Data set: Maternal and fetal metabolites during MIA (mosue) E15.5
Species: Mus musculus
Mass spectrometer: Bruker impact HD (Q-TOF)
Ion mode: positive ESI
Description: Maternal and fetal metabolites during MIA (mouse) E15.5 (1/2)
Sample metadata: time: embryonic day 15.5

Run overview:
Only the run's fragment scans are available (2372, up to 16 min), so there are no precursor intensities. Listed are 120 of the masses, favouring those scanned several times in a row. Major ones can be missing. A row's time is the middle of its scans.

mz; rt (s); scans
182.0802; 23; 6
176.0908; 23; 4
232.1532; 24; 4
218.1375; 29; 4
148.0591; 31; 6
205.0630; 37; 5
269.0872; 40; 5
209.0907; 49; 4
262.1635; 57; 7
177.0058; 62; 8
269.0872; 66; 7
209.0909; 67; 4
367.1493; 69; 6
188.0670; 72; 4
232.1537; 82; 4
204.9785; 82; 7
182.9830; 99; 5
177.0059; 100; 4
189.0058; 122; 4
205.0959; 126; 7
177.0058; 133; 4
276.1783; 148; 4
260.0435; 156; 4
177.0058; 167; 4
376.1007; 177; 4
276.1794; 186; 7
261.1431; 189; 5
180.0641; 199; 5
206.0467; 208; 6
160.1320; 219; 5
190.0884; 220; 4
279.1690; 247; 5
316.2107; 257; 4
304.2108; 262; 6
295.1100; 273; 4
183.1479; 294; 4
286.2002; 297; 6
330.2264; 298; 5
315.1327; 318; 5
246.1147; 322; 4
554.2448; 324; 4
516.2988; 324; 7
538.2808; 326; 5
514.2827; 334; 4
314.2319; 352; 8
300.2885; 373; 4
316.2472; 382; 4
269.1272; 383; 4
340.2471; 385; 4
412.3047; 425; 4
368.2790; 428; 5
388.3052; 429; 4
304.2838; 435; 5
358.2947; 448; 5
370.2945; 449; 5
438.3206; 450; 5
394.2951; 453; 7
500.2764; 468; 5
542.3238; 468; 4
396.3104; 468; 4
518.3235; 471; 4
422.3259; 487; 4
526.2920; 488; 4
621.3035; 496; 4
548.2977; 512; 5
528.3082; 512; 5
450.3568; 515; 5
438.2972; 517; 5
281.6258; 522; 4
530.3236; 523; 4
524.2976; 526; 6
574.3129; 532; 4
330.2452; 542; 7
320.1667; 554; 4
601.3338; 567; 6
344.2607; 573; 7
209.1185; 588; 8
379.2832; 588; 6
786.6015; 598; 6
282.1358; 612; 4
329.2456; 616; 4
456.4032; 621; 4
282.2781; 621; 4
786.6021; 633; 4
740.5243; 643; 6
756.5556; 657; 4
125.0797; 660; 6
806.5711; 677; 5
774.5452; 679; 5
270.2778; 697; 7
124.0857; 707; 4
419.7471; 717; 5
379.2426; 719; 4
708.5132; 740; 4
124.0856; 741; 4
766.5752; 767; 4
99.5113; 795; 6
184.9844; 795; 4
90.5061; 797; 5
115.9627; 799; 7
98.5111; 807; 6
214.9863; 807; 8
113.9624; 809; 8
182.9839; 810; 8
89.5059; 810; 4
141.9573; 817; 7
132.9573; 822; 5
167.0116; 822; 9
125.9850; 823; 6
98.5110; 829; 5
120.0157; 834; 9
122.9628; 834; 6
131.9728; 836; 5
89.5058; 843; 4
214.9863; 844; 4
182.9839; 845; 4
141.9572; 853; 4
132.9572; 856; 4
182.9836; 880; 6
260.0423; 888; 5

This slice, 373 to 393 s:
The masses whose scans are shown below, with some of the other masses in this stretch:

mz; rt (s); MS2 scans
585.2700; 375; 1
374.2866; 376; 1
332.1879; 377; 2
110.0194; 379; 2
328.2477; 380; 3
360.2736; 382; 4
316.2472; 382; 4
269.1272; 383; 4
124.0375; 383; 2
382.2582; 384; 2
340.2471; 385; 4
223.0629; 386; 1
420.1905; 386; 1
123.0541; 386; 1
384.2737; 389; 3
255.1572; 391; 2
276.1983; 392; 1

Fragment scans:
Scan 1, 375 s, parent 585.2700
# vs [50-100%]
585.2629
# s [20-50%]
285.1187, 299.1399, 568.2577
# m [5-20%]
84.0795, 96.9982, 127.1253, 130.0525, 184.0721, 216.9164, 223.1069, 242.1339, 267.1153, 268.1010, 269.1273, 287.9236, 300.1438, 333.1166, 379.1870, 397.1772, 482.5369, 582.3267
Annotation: By mass alone: 84.0795 C5H10N+. Possible markers: 84.0795 (lysine or pipecolate immonium).

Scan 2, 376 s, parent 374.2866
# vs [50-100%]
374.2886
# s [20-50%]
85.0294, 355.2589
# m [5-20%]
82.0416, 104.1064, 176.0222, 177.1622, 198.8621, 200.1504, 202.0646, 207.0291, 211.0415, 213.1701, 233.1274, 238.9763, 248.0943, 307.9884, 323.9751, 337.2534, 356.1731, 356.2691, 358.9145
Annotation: By mass alone: 104.1064 C5H14NO+. Possible markers: 104.1064 (choline).

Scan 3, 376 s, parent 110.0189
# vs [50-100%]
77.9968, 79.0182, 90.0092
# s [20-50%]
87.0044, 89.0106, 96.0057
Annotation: Likely inorganic or metal-containing ion. A better scan would help confirm this. (p = 0.75)

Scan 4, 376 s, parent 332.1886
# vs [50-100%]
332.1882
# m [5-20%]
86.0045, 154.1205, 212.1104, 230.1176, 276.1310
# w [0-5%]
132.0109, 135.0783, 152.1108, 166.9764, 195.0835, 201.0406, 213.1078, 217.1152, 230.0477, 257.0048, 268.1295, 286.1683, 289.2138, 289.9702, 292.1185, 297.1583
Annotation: Not annotated.

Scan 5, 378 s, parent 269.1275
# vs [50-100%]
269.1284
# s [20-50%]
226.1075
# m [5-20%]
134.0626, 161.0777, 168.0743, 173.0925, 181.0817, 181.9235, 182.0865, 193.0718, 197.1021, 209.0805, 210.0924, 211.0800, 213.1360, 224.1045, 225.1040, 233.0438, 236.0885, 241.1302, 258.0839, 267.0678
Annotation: Ion C16H17N2O2+, likely [M+H]+ of C16H16N2O2; structure open.

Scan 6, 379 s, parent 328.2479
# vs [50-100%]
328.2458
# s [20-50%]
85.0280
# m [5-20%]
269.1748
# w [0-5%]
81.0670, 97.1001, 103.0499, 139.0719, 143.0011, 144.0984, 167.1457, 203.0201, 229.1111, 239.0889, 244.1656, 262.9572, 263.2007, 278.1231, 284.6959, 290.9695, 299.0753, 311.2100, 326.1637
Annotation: Tentative composition C18H34NO4+. (p = 0.89). Likely class: Fatty Acyls.
Peaks:
- 328.2458 C18H34NO4+ (precursor)
- 269.1748 C15H25O4+ loss of C3H9N
- 263.2007 C17H27O2+
- 97.1001 C7H13+
- 85.0280 C4H5O2+

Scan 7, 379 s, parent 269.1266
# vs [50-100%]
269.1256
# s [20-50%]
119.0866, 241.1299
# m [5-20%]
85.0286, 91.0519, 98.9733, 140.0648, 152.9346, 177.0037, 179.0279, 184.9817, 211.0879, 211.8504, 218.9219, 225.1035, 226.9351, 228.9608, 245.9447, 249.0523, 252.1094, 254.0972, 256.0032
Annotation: Tentative composition C16H17N2O2+. A better scan would help confirm this.

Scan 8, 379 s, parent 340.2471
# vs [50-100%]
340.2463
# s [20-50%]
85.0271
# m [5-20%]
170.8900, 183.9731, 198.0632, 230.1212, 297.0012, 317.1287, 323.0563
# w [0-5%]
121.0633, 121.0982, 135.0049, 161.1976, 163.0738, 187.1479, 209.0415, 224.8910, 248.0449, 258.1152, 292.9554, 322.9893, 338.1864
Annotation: Tentative composition C19H34NO4+.

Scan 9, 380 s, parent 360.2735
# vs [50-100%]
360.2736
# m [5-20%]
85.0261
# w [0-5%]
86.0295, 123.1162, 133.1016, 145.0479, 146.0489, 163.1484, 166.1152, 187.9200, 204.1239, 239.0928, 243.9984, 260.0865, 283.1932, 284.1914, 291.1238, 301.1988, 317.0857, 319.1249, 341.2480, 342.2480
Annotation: Tentative composition C19H38NO5+.

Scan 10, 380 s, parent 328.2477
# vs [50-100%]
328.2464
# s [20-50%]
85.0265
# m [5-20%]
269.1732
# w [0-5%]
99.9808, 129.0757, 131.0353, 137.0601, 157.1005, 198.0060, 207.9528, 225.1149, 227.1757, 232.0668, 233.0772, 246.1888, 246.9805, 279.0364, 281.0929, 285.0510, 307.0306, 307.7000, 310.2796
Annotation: Tentative composition C18H34NO4+. (p = 0.59).
Peaks:
- 328.2464 C18H34NO4+ (precursor)
- 269.1732 C15H25O4+ loss of C3H9N
- 157.1005 C12H13+
- 85.0265 C4H5O2+

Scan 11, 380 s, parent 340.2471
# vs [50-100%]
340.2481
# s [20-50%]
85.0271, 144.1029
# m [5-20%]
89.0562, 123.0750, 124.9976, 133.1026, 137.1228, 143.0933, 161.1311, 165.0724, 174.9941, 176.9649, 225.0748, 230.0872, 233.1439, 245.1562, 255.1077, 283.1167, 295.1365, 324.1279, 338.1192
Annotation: Tentative composition C19H34NO4+.

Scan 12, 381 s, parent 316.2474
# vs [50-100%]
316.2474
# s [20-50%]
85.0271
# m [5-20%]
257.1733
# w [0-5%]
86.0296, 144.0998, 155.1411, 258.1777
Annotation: acylcarnitine; CAR 10:0; C17H33NO4; [M+H]+.
Peaks:
- 316.2474 C17H34NO4+ (precursor)
- 257.1733 C14H25O4+ loss of C3H9N
- 155.1411 C10H19O+ loss of C7H15NO3
- 144.0998 C7H14NO2+ loss of C10H20O2
- 85.0271 C4H5O2+

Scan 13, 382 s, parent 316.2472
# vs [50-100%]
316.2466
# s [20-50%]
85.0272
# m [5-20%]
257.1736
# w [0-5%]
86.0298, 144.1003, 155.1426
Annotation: Level 3: CAR 10:0 | C17H33NO4 | [M+H]+. The spectrum gives chain length, not branching or attachment site.
Peaks:
- 316.2466 C17H34NO4+ (precursor)
- 257.1736 C14H25O4+ loss of C3H9N
- 155.1426 C10H19O+ loss of C7H15NO3
- 144.1003 C7H14NO2+ loss of C10H20O2
- 85.0272 C4H5O2+

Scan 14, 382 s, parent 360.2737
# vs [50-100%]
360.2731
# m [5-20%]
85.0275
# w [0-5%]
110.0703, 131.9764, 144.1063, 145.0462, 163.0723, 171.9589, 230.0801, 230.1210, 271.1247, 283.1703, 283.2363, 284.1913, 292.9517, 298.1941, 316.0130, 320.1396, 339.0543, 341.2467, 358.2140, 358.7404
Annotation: Tentative composition C19H38NO5+.

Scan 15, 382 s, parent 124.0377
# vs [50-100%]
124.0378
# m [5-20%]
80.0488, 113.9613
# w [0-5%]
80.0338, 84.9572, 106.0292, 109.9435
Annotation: [M+H]+ of C6H5NO2; best candidate, uncertain: nicotinic acid, O=C(O)c1cccnc1.

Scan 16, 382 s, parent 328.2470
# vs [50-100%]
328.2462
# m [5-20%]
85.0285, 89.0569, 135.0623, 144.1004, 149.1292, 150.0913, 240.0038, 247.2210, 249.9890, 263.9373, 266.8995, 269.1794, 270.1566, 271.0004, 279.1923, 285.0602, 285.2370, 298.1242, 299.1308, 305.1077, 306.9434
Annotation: Tentative composition C18H34NO4+.

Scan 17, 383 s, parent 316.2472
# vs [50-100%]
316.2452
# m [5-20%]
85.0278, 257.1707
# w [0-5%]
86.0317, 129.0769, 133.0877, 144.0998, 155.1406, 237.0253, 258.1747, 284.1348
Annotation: acylcarnitine; CAR 10:0; C17H33NO4; [M+H]+. The spectrum gives chain length, not branching or attachment site.
Peaks:
- 316.2452 C17H34NO4+ (precursor)
- 155.1406 C10H19O+ loss of C7H15NO3
- 144.0998 C7H14NO2+ loss of C10H20O2
- 85.0278 C4H5O2+

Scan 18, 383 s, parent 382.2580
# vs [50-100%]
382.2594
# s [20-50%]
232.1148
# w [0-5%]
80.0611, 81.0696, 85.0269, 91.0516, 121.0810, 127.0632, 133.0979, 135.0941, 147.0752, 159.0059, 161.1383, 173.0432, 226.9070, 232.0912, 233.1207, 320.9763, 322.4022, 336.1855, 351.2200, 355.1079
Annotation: By mass alone: 161.1383 C6H17N4O+, 81.0696 C6H9+.

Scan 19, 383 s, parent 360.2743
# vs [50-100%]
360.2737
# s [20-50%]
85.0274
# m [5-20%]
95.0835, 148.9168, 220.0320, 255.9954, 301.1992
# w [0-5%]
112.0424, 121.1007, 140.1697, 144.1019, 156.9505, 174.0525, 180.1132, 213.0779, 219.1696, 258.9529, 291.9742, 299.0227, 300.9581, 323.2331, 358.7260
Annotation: [M+H]+ of CAR 12:0;O, C19H37NO5 (rule-based lipid annotation).
Peaks:
- 360.2737 C19H38NO5+ (precursor)
- 301.1992 C16H29O5+ loss of C3H9N
- 144.1019 C7H14NO2+
- 121.1007 C9H13+
- 85.0274 C4H5O2+

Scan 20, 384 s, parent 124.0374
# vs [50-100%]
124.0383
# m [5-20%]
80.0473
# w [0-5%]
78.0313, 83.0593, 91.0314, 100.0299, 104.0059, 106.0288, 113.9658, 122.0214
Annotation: Neutral losses: CO2 to 80.0473, CH2O2 to 78.0313.

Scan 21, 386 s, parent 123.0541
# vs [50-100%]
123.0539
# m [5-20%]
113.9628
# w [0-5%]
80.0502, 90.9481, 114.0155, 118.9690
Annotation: Tentative composition C6H7N2O+.

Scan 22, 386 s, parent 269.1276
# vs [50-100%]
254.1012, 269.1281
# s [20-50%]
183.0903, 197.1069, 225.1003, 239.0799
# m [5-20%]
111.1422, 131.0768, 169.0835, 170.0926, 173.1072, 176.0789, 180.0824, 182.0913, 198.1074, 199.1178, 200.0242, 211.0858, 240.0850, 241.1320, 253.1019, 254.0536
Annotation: Ion C16H17N2O2+, likely [M+H]+ of C16H16N2O2; structure open.

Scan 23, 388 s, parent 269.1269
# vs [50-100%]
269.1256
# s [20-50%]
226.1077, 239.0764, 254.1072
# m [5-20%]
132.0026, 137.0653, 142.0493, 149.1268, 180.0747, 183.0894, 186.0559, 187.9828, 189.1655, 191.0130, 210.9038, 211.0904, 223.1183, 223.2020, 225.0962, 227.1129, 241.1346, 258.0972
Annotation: Tentative composition C16H17N2O2+.

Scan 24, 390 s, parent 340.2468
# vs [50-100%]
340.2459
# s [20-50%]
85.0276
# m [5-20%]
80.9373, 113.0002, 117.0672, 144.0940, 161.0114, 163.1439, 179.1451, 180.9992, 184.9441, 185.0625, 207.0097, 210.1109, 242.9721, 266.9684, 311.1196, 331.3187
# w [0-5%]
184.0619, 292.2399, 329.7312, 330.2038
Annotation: Tentative composition C19H34NO4+.

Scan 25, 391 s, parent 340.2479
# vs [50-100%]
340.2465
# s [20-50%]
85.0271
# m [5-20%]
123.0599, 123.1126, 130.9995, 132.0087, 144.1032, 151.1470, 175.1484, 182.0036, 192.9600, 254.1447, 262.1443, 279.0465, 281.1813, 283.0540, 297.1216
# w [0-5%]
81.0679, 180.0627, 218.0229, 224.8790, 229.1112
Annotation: Tentative composition C19H34NO4+.

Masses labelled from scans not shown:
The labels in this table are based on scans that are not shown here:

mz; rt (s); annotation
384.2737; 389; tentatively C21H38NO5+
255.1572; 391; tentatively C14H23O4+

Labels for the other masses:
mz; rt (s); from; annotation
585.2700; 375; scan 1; not assigned
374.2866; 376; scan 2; not assigned
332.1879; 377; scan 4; not assigned
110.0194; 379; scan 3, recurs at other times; probably an inorganic or metal-containing ion (perhaps background, or a peak's tail)
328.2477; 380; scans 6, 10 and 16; tentatively C18H34NO4+
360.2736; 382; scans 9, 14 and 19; CAR 12:0;O, C19H37NO5 [M+H]+
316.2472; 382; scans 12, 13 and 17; CAR 10:0, C17H33NO4 [M+H]+
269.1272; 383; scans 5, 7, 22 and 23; probably C16H16N2O2 [M+H]+
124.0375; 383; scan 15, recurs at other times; tentatively nicotinic acid, C6H5NO2 [M+H]+ (perhaps background, or a peak's tail)
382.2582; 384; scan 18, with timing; probably [M+Na]+ of the molecule that gives 360.2736 (CAR 12:0;O)
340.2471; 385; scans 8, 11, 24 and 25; tentatively C19H34NO4+
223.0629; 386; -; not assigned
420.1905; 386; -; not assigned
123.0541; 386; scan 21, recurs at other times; tentatively C6H7N2O+ (perhaps background, or a peak's tail)
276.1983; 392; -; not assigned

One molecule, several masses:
- At 382 s, 2 masses probably come from one molecule, CAR 12:0;O (C19H37NO5): 360.2736 [M+H]+ and 382.2582 [M+Na]+.